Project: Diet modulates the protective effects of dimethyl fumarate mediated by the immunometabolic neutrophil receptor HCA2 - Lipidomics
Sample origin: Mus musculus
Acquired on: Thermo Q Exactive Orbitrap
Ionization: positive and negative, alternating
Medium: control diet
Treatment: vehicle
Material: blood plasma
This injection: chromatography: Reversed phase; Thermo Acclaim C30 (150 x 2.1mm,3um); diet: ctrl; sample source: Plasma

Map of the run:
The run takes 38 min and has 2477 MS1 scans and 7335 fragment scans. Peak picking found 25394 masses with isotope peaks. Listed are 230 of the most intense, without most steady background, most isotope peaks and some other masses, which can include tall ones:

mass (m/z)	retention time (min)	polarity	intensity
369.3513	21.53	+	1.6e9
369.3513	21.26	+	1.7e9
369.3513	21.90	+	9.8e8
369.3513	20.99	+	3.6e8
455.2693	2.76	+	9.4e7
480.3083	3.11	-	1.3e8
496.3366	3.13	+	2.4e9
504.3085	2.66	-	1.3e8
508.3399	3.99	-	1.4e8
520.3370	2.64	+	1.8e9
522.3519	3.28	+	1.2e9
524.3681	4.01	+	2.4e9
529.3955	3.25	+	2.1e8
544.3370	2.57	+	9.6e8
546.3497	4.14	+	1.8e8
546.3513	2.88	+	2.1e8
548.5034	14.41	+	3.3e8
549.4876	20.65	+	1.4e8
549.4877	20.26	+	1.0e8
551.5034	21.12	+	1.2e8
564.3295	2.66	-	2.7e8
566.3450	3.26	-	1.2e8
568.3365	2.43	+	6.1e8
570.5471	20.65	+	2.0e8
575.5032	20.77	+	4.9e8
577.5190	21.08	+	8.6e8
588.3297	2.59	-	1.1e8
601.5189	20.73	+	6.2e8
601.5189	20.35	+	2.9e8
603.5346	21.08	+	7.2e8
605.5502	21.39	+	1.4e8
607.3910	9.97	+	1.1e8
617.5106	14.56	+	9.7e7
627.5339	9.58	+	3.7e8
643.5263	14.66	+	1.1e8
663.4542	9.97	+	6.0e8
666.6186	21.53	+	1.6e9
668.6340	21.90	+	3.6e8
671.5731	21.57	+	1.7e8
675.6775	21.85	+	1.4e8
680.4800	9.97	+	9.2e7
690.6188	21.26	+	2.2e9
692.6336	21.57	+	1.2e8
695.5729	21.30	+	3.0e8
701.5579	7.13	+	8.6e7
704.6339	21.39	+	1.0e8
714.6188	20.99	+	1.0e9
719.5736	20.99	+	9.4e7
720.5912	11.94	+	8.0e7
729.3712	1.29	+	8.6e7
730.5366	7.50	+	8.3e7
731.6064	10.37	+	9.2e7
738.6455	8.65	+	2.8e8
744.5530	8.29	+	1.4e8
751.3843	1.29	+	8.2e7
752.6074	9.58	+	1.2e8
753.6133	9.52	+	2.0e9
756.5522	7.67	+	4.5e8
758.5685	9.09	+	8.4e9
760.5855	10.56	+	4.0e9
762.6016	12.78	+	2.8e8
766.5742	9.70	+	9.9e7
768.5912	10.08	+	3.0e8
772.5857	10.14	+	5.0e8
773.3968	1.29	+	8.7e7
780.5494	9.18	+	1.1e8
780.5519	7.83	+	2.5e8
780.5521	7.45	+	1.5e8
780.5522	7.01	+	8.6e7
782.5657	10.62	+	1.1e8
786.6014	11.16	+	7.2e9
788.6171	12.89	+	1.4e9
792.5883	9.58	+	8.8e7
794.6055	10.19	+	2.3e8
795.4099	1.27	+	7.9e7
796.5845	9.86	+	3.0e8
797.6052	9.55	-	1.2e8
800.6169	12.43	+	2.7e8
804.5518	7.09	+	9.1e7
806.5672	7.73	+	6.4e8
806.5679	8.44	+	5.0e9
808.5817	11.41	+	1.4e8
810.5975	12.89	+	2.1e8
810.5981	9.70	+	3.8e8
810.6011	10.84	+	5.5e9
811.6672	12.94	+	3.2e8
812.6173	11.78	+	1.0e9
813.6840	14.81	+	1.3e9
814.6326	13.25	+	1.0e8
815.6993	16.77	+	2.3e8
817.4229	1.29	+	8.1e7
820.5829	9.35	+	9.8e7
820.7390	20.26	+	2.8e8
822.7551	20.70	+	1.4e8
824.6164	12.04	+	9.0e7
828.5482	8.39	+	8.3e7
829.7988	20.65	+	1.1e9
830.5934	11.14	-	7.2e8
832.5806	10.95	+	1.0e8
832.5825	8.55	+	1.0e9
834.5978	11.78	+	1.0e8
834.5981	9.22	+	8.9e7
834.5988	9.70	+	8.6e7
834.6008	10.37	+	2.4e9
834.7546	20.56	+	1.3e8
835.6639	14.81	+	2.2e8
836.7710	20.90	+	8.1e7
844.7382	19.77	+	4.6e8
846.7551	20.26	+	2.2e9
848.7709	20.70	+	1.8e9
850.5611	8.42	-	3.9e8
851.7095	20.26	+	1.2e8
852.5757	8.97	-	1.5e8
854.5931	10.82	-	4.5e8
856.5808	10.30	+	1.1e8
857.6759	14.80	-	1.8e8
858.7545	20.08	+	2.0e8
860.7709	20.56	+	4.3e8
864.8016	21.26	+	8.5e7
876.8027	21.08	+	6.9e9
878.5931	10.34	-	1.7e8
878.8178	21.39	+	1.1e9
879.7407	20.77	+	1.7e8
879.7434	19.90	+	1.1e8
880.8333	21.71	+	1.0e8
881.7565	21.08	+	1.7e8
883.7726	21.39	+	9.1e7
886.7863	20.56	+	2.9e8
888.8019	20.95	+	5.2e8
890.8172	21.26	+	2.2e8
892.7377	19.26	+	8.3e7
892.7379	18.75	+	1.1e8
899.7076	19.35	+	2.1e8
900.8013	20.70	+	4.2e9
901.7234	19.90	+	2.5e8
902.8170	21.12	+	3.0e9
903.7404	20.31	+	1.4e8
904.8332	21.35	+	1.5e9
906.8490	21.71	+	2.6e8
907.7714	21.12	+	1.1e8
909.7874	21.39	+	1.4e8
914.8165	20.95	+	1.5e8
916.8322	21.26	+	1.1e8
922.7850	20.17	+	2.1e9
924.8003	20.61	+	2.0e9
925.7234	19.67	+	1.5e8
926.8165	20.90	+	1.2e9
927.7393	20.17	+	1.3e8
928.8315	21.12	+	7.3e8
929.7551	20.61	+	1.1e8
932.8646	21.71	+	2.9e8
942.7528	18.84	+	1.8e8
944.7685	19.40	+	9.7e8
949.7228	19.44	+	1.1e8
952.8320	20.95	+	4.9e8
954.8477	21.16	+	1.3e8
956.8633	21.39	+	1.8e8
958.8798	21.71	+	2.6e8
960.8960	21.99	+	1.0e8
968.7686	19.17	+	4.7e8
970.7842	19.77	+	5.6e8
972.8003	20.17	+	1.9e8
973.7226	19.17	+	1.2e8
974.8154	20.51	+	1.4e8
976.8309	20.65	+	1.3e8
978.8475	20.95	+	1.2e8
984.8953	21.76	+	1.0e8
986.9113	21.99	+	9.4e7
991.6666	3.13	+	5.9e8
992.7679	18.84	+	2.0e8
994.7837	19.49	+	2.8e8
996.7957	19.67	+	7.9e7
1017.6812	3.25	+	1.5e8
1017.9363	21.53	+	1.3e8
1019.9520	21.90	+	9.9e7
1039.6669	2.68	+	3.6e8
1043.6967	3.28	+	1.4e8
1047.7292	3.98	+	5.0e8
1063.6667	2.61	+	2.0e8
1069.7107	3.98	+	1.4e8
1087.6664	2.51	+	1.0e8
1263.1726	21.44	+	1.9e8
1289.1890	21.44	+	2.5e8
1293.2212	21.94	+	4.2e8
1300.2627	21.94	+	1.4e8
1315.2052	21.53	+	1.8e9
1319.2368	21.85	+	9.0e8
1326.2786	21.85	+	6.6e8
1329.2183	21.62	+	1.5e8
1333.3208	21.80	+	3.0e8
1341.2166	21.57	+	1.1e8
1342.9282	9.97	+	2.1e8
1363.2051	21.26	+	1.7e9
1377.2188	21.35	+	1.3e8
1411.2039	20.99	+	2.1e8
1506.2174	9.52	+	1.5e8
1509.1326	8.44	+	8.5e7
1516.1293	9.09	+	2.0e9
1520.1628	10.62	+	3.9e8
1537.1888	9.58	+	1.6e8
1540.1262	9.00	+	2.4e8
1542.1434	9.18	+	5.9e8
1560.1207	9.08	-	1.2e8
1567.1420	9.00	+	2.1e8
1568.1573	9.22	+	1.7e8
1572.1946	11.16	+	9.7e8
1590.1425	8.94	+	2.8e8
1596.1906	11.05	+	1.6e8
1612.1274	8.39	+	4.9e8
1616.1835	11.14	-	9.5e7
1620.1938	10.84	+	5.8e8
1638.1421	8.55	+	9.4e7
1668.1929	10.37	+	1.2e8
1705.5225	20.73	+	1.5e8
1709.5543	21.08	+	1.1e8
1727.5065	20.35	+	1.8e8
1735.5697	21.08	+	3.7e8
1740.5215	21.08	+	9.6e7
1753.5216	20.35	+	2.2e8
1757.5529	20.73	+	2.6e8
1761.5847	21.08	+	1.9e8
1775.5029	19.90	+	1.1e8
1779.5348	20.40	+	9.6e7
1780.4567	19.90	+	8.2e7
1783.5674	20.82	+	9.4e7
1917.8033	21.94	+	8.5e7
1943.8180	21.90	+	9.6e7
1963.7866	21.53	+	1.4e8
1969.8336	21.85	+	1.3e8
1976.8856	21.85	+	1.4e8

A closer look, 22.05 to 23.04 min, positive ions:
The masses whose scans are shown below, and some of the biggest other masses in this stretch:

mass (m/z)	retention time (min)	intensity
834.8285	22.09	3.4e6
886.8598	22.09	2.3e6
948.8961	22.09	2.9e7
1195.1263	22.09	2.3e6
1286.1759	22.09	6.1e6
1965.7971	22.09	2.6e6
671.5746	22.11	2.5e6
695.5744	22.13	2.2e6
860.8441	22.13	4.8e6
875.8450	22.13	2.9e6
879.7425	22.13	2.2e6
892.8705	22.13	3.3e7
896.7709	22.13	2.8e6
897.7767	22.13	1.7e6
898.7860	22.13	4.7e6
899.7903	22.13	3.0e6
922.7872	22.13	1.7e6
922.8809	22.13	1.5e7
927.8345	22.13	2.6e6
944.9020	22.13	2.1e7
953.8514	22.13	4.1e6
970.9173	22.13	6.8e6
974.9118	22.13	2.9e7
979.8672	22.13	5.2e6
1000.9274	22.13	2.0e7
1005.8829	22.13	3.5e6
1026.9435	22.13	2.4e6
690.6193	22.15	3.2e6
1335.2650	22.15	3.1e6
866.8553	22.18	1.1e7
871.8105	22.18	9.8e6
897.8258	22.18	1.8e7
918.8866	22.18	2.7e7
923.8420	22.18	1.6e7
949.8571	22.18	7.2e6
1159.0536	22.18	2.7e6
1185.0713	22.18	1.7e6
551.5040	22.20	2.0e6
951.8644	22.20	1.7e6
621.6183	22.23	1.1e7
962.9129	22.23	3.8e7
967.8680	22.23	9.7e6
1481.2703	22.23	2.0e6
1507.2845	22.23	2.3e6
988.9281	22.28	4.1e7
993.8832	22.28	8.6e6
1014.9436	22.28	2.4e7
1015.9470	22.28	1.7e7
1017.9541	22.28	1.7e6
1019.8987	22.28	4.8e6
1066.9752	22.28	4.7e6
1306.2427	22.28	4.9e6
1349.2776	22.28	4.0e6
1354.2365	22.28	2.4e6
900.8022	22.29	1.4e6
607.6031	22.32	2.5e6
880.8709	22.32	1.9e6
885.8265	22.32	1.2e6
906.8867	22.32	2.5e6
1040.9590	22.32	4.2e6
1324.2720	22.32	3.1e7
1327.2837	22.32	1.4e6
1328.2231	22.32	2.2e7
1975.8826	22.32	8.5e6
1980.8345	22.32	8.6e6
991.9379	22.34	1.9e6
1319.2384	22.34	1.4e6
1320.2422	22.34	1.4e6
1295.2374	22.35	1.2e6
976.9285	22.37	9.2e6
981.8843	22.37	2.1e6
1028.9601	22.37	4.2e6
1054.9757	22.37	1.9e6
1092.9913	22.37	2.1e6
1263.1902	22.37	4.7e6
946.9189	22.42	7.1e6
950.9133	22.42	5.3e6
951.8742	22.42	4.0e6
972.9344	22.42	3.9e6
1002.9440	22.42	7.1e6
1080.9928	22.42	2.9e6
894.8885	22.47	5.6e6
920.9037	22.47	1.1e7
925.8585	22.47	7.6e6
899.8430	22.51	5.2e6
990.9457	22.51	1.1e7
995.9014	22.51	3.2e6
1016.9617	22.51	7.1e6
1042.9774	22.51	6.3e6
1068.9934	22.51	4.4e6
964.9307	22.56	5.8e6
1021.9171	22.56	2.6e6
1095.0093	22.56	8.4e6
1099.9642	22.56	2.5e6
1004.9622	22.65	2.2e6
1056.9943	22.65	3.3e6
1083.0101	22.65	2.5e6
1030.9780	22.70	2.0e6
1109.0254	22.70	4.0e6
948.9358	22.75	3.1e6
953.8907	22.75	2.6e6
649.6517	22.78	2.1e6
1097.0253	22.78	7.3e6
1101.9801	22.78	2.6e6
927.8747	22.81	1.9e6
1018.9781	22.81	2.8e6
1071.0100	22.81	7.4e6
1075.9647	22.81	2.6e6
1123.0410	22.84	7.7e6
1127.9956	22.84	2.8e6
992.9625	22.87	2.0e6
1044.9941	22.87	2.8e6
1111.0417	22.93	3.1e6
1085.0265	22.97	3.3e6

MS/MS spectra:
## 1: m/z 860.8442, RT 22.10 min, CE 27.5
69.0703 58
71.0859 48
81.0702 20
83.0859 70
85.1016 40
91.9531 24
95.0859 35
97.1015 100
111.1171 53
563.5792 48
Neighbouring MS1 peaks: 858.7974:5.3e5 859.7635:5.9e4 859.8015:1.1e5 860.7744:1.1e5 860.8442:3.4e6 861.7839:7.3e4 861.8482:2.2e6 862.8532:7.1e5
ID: Fragments with one fitting formula: 111.1171 C8H15+, 97.1015 C7H13+, 95.0859 C7H11+, 85.1016 C6H13+, 83.0859 C6H11+, 81.0702 C6H9+, 71.0859 C5H11+, 69.0703 C5H9+.

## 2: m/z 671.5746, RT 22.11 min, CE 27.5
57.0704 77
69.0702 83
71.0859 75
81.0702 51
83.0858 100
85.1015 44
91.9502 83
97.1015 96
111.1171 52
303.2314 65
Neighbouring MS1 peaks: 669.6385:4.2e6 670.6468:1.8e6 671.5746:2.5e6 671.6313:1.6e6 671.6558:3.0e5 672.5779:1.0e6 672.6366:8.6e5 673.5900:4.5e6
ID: Tentatively the lipid CE 18:2 (C45H76O2, [M+Na]+).
Peaks:
- 57.0704 C4H9+
- 69.0702 C5H9+
- 71.0859 C5H11+
- 81.0702 C6H9+
- 83.0858 C6H11+
- 85.1015 C6H13+
- 97.1015 C7H13+
- 111.1171 C8H15+

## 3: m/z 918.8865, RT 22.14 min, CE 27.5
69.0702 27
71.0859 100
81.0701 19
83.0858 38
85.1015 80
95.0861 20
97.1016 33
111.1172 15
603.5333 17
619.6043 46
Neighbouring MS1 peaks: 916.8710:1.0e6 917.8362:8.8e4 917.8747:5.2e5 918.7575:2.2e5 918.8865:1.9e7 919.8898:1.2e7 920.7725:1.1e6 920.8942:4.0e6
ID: Best ion formula, uncertain: C59H116NO5+.
Peaks:
- 69.0702 C5H9+
- 71.0859 C5H11+
- 81.0701 C6H9+
- 83.0858 C6H11+
- 85.1015 C6H13+
- 95.0861 C7H11+
- 97.1016 C7H13+
- 111.1172 C8H15+
- 619.6043 C41H79O3+

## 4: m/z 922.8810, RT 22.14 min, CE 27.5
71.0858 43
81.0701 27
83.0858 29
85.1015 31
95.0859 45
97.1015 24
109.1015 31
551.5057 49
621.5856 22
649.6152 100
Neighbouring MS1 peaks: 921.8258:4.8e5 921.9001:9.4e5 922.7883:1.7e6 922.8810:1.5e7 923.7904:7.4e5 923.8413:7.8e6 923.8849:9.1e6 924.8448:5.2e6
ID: triacylglycerol; TG 55:0; C58H112O6; [M+NH4]+. Sum composition; the individual chains are not resolved.
Peaks:
- 71.0858 C5H11+
- 81.0701 C6H9+
- 83.0858 C6H11+
- 85.1015 C6H13+
- 95.0859 C7H11+
- 97.1015 C7H13+
- 109.1015 C8H13+
- 551.5057 C35H67O4+
- 621.5856 C40H77O4+
- 649.6152 C42H81O4+

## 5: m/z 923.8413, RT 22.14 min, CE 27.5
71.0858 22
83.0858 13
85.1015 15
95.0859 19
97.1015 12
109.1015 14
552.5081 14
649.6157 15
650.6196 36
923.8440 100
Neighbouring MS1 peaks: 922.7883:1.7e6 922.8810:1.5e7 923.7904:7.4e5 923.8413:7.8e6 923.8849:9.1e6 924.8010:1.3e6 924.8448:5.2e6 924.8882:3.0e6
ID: Best ion formula, uncertain: C59H112NaO5+. The spectrum may be mixed.
Peaks:
- 71.0858 C5H11+
- 83.0858 C6H11+
- 85.1015 C6H13+
- 95.0859 C7H11+
- 97.1015 C7H13+
- 109.1015 C8H13+
- 923.8440 C59H112NaO5+ (precursor)

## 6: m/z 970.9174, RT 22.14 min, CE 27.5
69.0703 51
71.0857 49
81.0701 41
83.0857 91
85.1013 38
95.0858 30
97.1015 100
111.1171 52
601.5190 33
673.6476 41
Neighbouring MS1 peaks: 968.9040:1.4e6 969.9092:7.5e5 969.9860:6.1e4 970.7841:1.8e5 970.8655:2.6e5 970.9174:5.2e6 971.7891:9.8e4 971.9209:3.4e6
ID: Likely formula C63H116O5 ([M+NH4]+, ion C63H120NO5+).
Peaks:
- 69.0703 C5H9+
- 71.0857 C5H11+
- 81.0701 C6H9+
- 83.0857 C6H11+
- 85.1013 C6H13+
- 95.0858 C7H11+
- 97.1015 C7H13+
- 111.1171 C8H15+
- 601.5190 C39H69O4+
- 673.6476 C45H85O3+

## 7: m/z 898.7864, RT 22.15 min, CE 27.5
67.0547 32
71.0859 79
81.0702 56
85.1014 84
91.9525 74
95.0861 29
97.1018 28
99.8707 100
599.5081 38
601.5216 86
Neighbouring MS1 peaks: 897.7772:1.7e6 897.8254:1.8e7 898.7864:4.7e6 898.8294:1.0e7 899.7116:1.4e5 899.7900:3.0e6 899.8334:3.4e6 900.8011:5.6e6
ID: Ion formula C57H104NO6+; adduct and structure open. The spectrum may be mixed.
Peaks:
- 67.0547 C5H7+
- 71.0859 C5H11+
- 81.0702 C6H9+
- 85.1014 C6H13+
- 95.0861 C7H11+
- 97.1018 C7H13+
- 599.5081 C39H67O4+
- 601.5216 C39H69O4+

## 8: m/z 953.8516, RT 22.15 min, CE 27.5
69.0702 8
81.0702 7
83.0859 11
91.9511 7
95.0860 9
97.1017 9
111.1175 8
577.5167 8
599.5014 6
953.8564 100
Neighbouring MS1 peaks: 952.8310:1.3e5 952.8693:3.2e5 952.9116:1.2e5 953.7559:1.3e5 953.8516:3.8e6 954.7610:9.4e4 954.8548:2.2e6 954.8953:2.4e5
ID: Best ion formula, uncertain: C60H114NaO6+.
Peaks:
- 69.0702 C5H9+
- 81.0702 C6H9+
- 83.0859 C6H11+
- 95.0860 C7H11+
- 97.1017 C7H13+
- 111.1175 C8H15+
- 599.5014 C37H68NaO4+
- 953.8564 C60H114NaO6+ (precursor)

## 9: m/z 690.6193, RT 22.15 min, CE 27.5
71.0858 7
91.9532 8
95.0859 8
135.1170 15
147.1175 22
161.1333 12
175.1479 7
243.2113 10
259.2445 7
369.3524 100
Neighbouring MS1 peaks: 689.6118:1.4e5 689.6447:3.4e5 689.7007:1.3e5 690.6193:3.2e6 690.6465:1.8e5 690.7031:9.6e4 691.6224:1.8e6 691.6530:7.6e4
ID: Likely the lipid CE 20:4 (C47H76O2, [M+NH4]+).
Peaks:
- 71.0858 C5H11+
- 95.0859 C7H11+
- 135.1170 C10H15+
- 147.1175 C11H15+
- 161.1333 C12H17+
- 175.1479 C13H19+
- 243.2113 C18H27+
- 259.2445 C19H31+
- 369.3524 C27H45+

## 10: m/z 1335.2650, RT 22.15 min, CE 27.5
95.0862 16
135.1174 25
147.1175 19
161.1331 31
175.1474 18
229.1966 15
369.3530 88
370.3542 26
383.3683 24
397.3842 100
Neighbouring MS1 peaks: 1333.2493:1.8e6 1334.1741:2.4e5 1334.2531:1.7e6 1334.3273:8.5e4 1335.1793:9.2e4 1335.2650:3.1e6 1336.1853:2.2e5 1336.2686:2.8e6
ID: Fragments with one fitting formula: 161.1331 C12H17+, 147.1175 C11H15+, 135.1174 C10H15+, 95.0862 C7H11+.

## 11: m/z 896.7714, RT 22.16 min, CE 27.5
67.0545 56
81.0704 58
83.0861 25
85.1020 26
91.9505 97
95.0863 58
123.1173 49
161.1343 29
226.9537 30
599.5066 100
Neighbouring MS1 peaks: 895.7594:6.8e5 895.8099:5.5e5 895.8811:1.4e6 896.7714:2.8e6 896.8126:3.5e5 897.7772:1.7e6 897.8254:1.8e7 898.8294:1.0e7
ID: Likely formula C57H98O6 ([M+NH4]+, ion C57H102NO6+). Class: Glycerolipids.
Peaks:
- 67.0545 C5H7+
- 81.0704 C6H9+
- 83.0861 C6H11+
- 85.1020 C6H13+
- 95.0863 C7H11+
- 123.1173 C9H15+
- 599.5066 C39H67O4+

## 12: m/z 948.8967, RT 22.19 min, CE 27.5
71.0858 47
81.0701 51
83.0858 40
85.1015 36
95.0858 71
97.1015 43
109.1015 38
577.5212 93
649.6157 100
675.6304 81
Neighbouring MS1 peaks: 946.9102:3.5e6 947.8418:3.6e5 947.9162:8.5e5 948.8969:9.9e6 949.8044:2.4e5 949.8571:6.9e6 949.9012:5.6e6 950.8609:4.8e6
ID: Level 3: TG 57:1 | C60H114O6 | [M+NH4]+.
Peaks:
- 71.0858 C5H11+
- 81.0701 C6H9+
- 83.0858 C6H11+
- 85.1015 C6H13+
- 95.0858 C7H11+
- 97.1015 C7H13+
- 109.1015 C8H13+
- 577.5212 C37H69O4+
- 649.6157 C42H81O4+
- 675.6304 C44H83O4+

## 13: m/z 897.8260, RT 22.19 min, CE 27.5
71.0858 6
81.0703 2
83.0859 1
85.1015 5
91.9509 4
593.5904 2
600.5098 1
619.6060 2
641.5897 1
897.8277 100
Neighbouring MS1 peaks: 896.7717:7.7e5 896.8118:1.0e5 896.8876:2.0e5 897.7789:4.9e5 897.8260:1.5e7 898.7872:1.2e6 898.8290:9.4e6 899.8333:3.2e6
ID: Best ion formula, uncertain: C57H110NaO5+.
Peaks:
- 71.0858 C5H11+
- 81.0703 C6H9+
- 83.0859 C6H11+
- 85.1015 C6H13+
- 593.5904 C39H77O3+
- 641.5897 C41H78NaO3+
- 897.8277 C57H110NaO5+ (precursor)

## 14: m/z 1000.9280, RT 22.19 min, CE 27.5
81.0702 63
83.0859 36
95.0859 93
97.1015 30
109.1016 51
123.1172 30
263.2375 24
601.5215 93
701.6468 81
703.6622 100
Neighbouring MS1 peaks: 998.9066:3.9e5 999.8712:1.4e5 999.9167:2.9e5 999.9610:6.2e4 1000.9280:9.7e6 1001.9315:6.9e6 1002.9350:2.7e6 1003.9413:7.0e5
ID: [M+NH4]+ of TG 61:3, C64H118O6 (rule-based lipid annotation). Only the total of carbons and double bonds is known.
Peaks:
- 81.0702 C6H9+
- 83.0859 C6H11+
- 95.0859 C7H11+
- 97.1015 C7H13+
- 109.1016 C8H13+
- 123.1172 C9H15+
- 263.2375 C18H31O+
- 601.5215 C39H69O4+
- 701.6468 C46H85O4+
- 703.6622 C46H87O4+

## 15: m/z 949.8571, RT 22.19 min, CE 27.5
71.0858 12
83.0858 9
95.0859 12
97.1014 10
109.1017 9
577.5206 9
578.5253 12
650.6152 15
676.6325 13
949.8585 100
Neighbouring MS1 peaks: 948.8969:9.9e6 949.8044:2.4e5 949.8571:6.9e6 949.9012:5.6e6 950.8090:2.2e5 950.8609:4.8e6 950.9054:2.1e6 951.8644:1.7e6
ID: Best ion formula, uncertain: C61H114NaO5+. Another ion of the same compound would help confirm this.
Peaks:
- 71.0858 C5H11+
- 83.0858 C6H11+
- 95.0859 C7H11+
- 97.1014 C7H13+
- 109.1017 C8H13+
- 949.8585 C61H114NaO5+ (precursor)

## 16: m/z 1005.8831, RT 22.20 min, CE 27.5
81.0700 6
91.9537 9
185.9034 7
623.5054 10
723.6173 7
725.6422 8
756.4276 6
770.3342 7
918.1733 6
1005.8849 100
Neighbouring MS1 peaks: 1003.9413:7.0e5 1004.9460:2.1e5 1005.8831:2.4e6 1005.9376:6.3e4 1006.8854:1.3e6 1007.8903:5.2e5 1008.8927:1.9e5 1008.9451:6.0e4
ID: Appears at about the same time as scan 14, and the two masses fit one molecule, C64H118O6, as [M+NH4]+ there and [M+Na]+ here. So this ion is probably C64H118NaO6+.

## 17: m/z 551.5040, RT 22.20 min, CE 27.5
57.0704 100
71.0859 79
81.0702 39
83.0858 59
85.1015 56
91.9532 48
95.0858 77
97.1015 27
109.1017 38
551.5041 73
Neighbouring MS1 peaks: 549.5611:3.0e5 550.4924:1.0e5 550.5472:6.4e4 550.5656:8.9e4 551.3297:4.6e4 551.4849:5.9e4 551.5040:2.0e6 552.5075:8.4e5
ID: Best ion formula, uncertain: C35H67O4+.
Peaks:
- 57.0704 C4H9+
- 71.0859 C5H11+
- 81.0702 C6H9+
- 83.0858 C6H11+
- 85.1015 C6H13+
- 95.0858 C7H11+
- 97.1015 C7H13+
- 109.1017 C8H13+
- 551.5041 C35H67O4+ (precursor)

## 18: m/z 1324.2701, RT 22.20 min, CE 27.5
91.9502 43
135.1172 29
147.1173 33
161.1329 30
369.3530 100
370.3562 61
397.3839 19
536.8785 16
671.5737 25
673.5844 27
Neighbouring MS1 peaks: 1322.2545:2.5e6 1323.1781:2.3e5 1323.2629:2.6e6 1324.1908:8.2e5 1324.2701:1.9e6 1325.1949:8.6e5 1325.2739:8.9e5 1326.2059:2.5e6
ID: Fragments with one fitting formula: 161.1329 C12H17+, 147.1173 C11H15+, 135.1172 C10H15+.

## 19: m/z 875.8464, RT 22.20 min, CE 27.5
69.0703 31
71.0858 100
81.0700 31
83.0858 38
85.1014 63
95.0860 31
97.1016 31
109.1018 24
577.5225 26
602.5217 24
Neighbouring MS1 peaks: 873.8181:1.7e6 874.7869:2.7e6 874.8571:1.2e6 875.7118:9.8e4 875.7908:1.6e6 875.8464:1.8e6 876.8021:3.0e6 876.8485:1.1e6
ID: Elutes with scan 13, and the two masses fit one molecule, C57H110O5, as [M+Na]+ there and [M+H]+ here. So this ion is probably C57H111O5+.
Peaks:
- 69.0703 C5H9+
- 71.0858 C5H11+
- 81.0700 C6H9+
- 83.0858 C6H11+
- 85.1014 C6H13+
- 95.0860 C7H11+
- 97.1016 C7H13+
- 109.1018 C8H13+
- 577.5225 C37H69O4+

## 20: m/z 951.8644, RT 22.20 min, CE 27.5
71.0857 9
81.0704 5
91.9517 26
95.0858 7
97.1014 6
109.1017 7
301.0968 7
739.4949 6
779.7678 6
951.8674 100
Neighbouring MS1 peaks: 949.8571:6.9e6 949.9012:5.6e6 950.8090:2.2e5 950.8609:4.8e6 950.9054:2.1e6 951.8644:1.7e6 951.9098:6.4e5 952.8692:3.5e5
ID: Fragments with one fitting formula: 109.1017 C8H13+, 97.1014 C7H13+, 95.0858 C7H11+, 81.0704 C6H9+, 71.0857 C5H11+.

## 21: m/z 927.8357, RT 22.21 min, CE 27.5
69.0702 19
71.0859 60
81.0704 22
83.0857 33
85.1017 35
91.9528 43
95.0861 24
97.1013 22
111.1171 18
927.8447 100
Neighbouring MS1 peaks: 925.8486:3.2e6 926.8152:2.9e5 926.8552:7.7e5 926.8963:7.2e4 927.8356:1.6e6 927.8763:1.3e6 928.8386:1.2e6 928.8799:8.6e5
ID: Comes out with scan 4, and the two masses fit one molecule, C58H112O6, as [M+NH4]+ there and [M+Na]+ here. So this ion is probably C58H112NaO6+.
Peaks:
- 69.0702 C5H9+
- 71.0859 C5H11+
- 81.0704 C6H9+
- 83.0857 C6H11+
- 85.1017 C6H13+
- 95.0861 C7H11+
- 97.1013 C7H13+
- 111.1171 C8H15+
- 927.8447 C58H112NaO6+ (precursor)

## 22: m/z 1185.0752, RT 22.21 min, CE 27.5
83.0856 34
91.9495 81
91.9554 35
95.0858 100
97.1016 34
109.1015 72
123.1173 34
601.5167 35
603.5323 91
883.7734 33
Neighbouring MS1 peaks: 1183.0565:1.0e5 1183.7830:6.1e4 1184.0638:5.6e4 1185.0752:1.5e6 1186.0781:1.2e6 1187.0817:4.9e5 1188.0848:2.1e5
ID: Fragments with one fitting formula: 123.1173 C9H15+, 109.1015 C8H13+, 97.1016 C7H13+, 95.0858 C7H11+, 83.0856 C6H11+.

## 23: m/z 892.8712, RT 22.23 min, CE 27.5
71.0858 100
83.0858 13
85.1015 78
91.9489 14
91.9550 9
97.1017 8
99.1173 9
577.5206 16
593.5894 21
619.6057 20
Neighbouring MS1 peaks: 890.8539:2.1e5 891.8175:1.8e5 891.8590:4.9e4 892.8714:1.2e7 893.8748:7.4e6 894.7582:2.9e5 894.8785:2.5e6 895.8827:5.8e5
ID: Appears at about the same time as scan 13, and together they fit one molecule, C57H110O5, as [M+Na]+ there and [M+NH4]+ here. The ion is then C57H114NO5+.
Peaks:
- 71.0858 C5H11+
- 83.0858 C6H11+
- 85.1015 C6H13+
- 97.1017 C7H13+
- 99.1173 C7H15+
- 593.5894 C39H77O3+
- 619.6057 C41H79O3+

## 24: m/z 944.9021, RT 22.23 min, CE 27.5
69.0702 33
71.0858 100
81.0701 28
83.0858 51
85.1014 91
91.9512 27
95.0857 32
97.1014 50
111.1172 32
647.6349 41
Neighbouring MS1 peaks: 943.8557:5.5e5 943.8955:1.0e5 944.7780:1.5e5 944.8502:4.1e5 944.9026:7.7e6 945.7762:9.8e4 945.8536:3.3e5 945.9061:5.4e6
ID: Best ion formula, uncertain: C61H118NO5+.
Peaks:
- 69.0702 C5H9+
- 71.0858 C5H11+
- 81.0701 C6H9+
- 83.0858 C6H11+
- 85.1014 C6H13+
- 95.0857 C7H11+
- 97.1014 C7H13+
- 111.1172 C8H15+
- 647.6349 C43H83O3+

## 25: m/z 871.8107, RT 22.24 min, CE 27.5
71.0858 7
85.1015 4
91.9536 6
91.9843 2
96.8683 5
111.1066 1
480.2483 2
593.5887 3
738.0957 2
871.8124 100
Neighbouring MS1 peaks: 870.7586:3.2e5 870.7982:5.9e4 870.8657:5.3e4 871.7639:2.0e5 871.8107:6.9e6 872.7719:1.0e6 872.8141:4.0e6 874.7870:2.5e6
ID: Best ion formula, uncertain: C55H108NaO5+.

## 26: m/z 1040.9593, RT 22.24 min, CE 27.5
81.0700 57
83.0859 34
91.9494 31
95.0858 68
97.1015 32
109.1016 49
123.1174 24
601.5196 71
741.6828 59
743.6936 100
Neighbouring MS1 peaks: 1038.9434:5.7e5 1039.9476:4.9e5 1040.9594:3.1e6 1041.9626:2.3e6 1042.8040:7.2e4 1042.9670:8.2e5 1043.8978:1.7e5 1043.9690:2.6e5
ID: Best ion formula, uncertain: C67H126NO6+.
Peaks:
- 81.0700 C6H9+
- 83.0859 C6H11+
- 95.0858 C7H11+
- 97.1015 C7H13+
- 109.1016 C8H13+
- 123.1174 C9H15+
- 601.5196 C39H69O4+
- 741.6828 C49H89O4+
- 743.6936 C49H91O4+

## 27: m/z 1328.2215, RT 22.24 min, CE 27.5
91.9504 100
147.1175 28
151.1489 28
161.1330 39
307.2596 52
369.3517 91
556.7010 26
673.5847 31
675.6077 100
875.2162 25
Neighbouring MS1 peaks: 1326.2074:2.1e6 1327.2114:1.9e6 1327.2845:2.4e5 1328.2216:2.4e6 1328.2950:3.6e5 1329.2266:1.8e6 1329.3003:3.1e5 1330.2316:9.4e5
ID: Best ion formula, uncertain: C90H160NaO4+. Some main peaks are unassigned, so the spectrum may be mixed.

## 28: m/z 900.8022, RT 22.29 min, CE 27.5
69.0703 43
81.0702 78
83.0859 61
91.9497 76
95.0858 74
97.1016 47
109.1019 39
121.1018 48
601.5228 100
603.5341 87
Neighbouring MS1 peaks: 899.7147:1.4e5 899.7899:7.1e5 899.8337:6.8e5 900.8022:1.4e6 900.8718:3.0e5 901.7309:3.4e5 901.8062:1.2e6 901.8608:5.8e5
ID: Ion formula C57H106NO6+; adduct and structure open. Class: Glycerolipids.
Peaks:
- 69.0703 C5H9+
- 81.0702 C6H9+
- 83.0859 C6H11+
- 95.0858 C7H11+
- 97.1016 C7H13+
- 109.1019 C8H13+
- 121.1018 C9H13+
- 601.5228 C39H69O4+
- 603.5341 C39H71O4+

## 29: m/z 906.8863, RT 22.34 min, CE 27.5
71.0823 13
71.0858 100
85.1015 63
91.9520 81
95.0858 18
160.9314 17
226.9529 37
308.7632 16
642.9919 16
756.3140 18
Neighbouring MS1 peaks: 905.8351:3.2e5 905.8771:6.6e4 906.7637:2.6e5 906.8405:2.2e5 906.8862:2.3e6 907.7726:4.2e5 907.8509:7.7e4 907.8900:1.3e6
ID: Fragments with one fitting formula: 95.0858 C7H11+, 85.1015 C6H13+, 71.0858 C5H11+.

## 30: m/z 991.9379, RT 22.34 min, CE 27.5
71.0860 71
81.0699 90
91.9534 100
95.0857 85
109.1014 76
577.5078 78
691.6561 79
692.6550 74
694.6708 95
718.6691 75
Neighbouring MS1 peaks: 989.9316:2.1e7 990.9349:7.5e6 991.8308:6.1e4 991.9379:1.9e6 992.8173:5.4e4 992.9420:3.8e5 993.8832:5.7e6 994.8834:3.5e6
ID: Ion formula C62H123N2O6+; adduct and structure open. Another ion of the same compound would help confirm this.
Peaks:
- 71.0860 C5H11+
- 81.0699 C6H9+
- 95.0857 C7H11+
- 109.1014 C8H13+
- 577.5078 C36H67NO4+•
- 692.6550 C44H86NO4+
- 694.6708 C44H88NO4+
- 718.6691 C46H88NO4+

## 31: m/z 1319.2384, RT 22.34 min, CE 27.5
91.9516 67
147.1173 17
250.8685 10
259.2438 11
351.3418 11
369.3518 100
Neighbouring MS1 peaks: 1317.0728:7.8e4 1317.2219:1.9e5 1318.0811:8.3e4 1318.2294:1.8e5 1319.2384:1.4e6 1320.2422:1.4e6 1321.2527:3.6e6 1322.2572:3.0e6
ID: Best ion formula, uncertain: C90H160NO4+. Another ion of the same compound would help confirm this.
Peaks:
- 147.1173 C11H15+
- 259.2438 C19H31+
- 369.3518 C27H45+

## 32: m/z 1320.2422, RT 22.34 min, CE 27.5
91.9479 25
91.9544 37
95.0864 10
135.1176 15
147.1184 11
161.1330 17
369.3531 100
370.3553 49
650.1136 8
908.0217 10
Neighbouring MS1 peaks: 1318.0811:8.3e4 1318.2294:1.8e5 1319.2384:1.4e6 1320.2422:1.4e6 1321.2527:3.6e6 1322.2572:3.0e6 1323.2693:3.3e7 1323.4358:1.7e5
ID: Fragments with one fitting formula: 161.1330 C12H17+, 147.1184 C11H15+, 135.1176 C10H15+, 95.0864 C7H11+.

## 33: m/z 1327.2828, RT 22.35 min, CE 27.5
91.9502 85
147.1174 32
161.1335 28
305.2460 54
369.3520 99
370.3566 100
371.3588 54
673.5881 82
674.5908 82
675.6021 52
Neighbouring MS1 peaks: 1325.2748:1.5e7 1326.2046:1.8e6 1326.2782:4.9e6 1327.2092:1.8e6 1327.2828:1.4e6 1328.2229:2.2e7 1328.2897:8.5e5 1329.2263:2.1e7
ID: Fragments with one fitting formula: 161.1335 C12H17+, 147.1174 C11H15+. The spectrum may be mixed.

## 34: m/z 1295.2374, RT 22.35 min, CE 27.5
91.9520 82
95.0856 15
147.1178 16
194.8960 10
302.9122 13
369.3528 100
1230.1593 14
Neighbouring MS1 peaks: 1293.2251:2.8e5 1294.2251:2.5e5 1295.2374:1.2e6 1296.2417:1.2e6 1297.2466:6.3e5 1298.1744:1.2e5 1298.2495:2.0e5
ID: Fragments with one fitting formula: 147.1178 C11H15+, 95.0856 C7H11+.

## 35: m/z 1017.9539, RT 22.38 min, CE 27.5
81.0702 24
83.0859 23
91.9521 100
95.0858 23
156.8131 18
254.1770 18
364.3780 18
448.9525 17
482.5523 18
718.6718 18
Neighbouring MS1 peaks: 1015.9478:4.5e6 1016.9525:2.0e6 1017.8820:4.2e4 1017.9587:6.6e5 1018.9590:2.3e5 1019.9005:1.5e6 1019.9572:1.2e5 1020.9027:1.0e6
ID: Best ion formula, uncertain: C64H125N2O6+. Another ion of the same compound would help confirm this.

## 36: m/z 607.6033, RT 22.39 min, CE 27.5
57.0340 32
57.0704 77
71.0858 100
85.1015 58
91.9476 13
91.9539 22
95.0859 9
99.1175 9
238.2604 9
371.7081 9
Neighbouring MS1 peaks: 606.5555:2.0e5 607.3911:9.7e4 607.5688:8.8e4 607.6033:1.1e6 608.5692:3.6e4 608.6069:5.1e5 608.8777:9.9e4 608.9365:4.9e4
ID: Tentative formulas, best first: C40H79O3+ 0.70. Top candidate: [M+H]+ of C40H78O3. If C40H79O3+: fragment formulas: 99.1175 C7H15+, 95.0859 C7H11+, 85.1015 C6H13+, 71.0858 C5H11+, 57.0704 C4H9+, 57.0340 C3H5O+.

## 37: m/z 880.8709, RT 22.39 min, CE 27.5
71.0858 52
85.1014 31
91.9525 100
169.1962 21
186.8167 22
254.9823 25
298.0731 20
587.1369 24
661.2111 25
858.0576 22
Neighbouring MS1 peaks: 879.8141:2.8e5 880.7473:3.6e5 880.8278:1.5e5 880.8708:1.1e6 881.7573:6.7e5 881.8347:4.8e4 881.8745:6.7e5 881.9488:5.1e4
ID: Fragments with one fitting formula: 169.1962 C12H25+, 85.1014 C6H13+, 71.0858 C5H11+.

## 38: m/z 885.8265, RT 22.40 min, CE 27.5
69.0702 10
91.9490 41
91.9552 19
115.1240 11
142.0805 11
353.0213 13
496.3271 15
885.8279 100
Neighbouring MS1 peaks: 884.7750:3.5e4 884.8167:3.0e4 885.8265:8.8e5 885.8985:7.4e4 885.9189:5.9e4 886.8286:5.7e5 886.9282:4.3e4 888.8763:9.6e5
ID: Fragments with one fitting formula: 115.1240 C6H15N2+, 69.0702 C5H9+.

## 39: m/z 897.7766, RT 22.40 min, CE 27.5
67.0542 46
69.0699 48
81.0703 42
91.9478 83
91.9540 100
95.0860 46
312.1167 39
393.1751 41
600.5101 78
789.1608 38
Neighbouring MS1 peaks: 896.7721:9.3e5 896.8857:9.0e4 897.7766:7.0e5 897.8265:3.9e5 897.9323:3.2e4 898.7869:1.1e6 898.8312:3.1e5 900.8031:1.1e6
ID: Best ion formula, uncertain: C57H102NO6+. What was isolated is the M+1 isotope of that ion.

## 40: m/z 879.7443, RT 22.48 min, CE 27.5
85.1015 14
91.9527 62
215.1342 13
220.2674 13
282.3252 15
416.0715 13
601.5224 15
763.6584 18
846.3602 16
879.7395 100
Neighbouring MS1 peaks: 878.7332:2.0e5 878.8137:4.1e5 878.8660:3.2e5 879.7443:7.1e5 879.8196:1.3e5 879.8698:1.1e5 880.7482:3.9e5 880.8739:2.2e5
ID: Best ion formula, uncertain: C57H99O6+. Another ion of the same compound would help confirm this.

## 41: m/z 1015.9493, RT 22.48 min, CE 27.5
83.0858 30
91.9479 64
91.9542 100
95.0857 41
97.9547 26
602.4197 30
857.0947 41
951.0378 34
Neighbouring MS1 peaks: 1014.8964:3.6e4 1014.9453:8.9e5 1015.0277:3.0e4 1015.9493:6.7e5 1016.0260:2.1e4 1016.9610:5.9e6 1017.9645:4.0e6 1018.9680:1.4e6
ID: Best ion formula, uncertain: C65H124NO6+. What was isolated is the M+1 isotope of that ion.

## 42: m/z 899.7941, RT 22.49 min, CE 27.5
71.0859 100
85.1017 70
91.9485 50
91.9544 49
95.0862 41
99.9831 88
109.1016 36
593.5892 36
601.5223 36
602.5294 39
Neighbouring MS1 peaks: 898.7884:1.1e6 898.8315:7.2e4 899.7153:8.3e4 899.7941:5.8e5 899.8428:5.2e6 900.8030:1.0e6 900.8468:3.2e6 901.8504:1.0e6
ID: Fragments with one fitting formula: 109.1016 C8H13+, 95.0862 C7H11+, 85.1017 C6H13+, 71.0859 C5H11+. The spectrum may be mixed.

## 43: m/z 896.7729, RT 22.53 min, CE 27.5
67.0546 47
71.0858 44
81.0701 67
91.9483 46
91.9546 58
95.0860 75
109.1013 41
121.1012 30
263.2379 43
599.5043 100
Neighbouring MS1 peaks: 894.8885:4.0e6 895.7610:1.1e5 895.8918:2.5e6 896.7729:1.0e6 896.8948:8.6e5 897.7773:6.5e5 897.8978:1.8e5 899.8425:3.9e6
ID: Likely formula C57H98O6 ([M+NH4]+, ion C57H102NO6+). Class: Glycerolipids.
Peaks:
- 67.0546 C5H7+
- 71.0858 C5H11+
- 81.0701 C6H9+
- 95.0860 C7H11+
- 109.1013 C8H13+
- 121.1012 C9H13+
- 263.2379 C18H31O+
- 599.5043 C39H67O4+

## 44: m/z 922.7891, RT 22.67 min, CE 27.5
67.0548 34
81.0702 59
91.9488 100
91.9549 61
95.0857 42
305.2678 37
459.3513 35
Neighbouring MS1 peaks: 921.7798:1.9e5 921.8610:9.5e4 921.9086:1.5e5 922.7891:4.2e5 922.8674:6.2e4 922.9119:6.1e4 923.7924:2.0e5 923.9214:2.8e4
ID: Best ion formula, uncertain: C59H104NO6+.
Peaks:
- 67.0548 C5H7+
- 81.0702 C6H9+
- 95.0857 C7H11+
- 305.2678 C17H37O4+

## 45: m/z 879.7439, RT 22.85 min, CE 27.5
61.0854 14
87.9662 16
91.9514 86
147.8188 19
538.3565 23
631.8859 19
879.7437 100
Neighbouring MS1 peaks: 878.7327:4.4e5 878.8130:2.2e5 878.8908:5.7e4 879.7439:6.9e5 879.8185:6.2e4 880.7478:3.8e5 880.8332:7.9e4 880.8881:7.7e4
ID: Best ion formula, uncertain: C57H99O6+. Another ion of the same compound would help confirm this. Some main peaks are unassigned, so the spectrum may be mixed.

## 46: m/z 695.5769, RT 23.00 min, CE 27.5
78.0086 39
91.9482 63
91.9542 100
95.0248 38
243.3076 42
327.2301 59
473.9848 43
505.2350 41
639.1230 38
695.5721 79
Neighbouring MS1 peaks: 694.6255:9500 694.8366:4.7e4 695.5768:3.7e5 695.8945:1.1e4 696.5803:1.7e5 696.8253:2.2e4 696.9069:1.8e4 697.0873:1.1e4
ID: Best ion formula, uncertain: C47H76NaO2+. Another ion of the same compound would help confirm this. Some main peaks are unassigned, so the spectrum may be mixed.

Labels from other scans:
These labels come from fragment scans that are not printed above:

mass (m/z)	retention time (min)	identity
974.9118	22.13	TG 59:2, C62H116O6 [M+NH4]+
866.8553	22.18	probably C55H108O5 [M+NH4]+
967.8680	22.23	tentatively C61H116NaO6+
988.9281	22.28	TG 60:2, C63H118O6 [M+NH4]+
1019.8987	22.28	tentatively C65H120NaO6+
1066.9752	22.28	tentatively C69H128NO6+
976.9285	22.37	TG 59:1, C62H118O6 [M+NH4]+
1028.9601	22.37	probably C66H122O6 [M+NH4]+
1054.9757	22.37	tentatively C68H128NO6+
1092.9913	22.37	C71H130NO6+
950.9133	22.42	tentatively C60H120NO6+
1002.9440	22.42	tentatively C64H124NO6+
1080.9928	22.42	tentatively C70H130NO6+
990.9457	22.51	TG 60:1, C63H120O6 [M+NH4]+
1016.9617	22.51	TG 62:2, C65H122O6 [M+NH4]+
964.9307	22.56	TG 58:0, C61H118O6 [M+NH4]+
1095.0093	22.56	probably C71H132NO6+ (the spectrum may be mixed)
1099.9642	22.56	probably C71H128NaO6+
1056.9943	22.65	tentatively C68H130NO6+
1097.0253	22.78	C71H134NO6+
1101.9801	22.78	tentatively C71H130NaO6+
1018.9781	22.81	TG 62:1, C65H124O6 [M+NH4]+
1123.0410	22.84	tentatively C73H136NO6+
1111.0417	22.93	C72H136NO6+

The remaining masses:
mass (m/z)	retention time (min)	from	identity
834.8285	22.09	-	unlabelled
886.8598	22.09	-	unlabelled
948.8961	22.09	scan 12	TG 57:1, C60H114O6 [M+NH4]+
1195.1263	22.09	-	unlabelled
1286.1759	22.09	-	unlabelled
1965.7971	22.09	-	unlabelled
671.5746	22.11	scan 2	tentatively CE 18:2, C45H76O2 [M+Na]+
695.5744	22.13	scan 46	tentatively C47H76NaO2+ (the spectrum may be mixed)
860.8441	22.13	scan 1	unlabelled
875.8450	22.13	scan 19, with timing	probably [M+H]+ of the molecule that gives 892.8705 (tentatively C57H110O5)
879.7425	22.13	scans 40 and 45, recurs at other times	tentatively C57H99O6+ (perhaps background, or a peak's tail)
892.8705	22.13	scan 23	tentatively C57H114NO5+, which with 875.8450 and 897.8258 fits [M+NH4]+ of C57H110O5
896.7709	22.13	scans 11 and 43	probably C57H98O6 [M+NH4]+
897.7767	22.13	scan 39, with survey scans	probably an isotope peak of 896.7709
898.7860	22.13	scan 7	C57H104NO6+ (the spectrum may be mixed)
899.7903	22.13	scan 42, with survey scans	probably an isotope peak of 898.7860
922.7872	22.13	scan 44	tentatively C59H104NO6+
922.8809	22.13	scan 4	TG 55:0, C58H112O6 [M+NH4]+
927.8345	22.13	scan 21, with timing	probably [M+Na]+ of the molecule that gives 922.8809 (TG 55:0)
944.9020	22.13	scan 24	tentatively C61H118NO5+
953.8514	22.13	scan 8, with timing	probably [M+Na]+ of the molecule that gives 948.8961 (TG 57:1)
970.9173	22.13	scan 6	probably C63H116O5 [M+NH4]+
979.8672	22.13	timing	probably [M+Na]+ of the molecule that gives 974.9118 (TG 59:2)
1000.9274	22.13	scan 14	TG 61:3, C64H118O6 [M+NH4]+
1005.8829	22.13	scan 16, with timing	probably [M+Na]+ of the molecule that gives 1000.9274 (TG 61:3)
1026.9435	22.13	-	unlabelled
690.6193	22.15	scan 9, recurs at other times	likely CE 20:4, C47H76O2 [M+NH4]+ (perhaps background, or a peak's tail)
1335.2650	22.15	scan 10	unlabelled
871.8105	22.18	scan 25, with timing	probably [M+Na]+ of the molecule that gives 866.8553 (C55H108O5)
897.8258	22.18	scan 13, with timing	probably [M+Na]+ of the molecule that gives 892.8705 (tentatively C57H110O5)
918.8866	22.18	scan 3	tentatively C59H116NO5+
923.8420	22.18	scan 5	tentatively C59H112NaO5+ (the spectrum may be mixed)
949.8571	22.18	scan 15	tentatively C61H114NaO5+
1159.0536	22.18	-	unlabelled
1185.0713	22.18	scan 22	unlabelled
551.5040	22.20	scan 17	tentatively C35H67O4+
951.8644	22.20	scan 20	unlabelled
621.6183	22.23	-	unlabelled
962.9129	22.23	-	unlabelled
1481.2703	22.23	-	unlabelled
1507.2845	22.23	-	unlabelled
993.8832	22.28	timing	probably [M+Na]+ of the molecule that gives 988.9281 (TG 60:2)
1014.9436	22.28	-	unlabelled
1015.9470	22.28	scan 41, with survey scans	probably an isotope peak of 1014.9436
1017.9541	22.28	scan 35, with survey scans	probably an isotope peak of 1014.9436, and not the ion that its scan alone suggests
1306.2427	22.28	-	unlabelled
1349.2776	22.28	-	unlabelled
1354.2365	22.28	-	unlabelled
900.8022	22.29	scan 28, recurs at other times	C57H106NO6+ (perhaps background, or a peak's tail)
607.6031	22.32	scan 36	unlabelled
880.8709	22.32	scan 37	unlabelled
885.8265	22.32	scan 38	unlabelled
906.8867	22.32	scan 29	unlabelled
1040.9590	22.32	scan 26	tentatively C67H126NO6+
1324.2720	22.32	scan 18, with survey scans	probably an isotope peak of 1323.2689
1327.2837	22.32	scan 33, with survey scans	probably an isotope peak of 1323.2689
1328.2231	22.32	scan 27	tentatively C90H160NaO4+ (the spectrum may be mixed)
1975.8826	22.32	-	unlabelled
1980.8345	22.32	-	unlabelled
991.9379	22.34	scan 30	probably C62H123N2O6+
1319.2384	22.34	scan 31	tentatively C90H160NO4+
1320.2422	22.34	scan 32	unlabelled
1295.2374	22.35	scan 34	unlabelled
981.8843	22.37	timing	probably [M+Na]+ of the molecule that gives 976.9285 (TG 59:1)
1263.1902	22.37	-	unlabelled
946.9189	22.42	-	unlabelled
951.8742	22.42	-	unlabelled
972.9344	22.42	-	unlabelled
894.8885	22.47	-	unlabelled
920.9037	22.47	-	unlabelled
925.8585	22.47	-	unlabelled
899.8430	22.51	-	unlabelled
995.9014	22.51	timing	probably [M+Na]+ of the molecule that gives 990.9457 (TG 60:1)
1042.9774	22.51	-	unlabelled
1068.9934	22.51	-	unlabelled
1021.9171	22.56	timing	probably [M+Na]+ of the molecule that gives 1016.9617 (TG 62:2)
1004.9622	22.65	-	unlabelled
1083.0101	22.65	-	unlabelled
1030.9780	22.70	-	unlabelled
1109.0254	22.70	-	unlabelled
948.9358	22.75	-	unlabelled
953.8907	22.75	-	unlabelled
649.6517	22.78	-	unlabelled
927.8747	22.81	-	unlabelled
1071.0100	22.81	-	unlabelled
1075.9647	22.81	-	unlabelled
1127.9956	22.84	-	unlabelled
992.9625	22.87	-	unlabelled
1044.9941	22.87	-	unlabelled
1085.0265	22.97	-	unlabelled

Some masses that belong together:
- At 22.09 min, 2 masses probably come from one molecule, TG 57:1 (C60H114O6): 948.8961 [M+NH4]+ and 953.8514 [M+Na]+.
- At 22.13 min, 2 masses probably come from one molecule, TG 61:3 (C64H118O6): 1000.9274 [M+NH4]+ and 1005.8829 [M+Na]+.
- At 22.13 min, 2 masses probably come from one molecule, TG 55:0 (C58H112O6): 922.8809 [M+NH4]+ and 927.8345 [M+Na]+.
- At 22.13 min, 2 masses probably come from one molecule, TG 59:2 (C62H116O6): 974.9118 [M+NH4]+ and 979.8672 [M+Na]+.
- At 22.13 min, 3 masses probably come from one molecule, C57H110O5: 892.8705 [M+NH4]+, 875.8450 [M+H]+ and 897.8258 [M+Na]+.
- At 22.18 min, 2 masses probably come from one molecule, C55H108O5: 866.8553 [M+NH4]+ and 871.8105 [M+Na]+.
- At 22.28 min, 2 masses probably come from one molecule, TG 60:2 (C63H118O6): 988.9281 [M+NH4]+ and 993.8832 [M+Na]+.
- At 22.37 min, 2 masses probably come from one molecule, TG 59:1 (C62H118O6): 976.9285 [M+NH4]+ and 981.8843 [M+Na]+.
- At 22.51 min, 2 masses probably come from one molecule, TG 60:1 (C63H120O6): 990.9457 [M+NH4]+ and 995.9014 [M+Na]+.
- At 22.51 min, 2 masses probably come from one molecule, TG 62:2 (C65H122O6): 1016.9617 [M+NH4]+ and 1021.9171 [M+Na]+.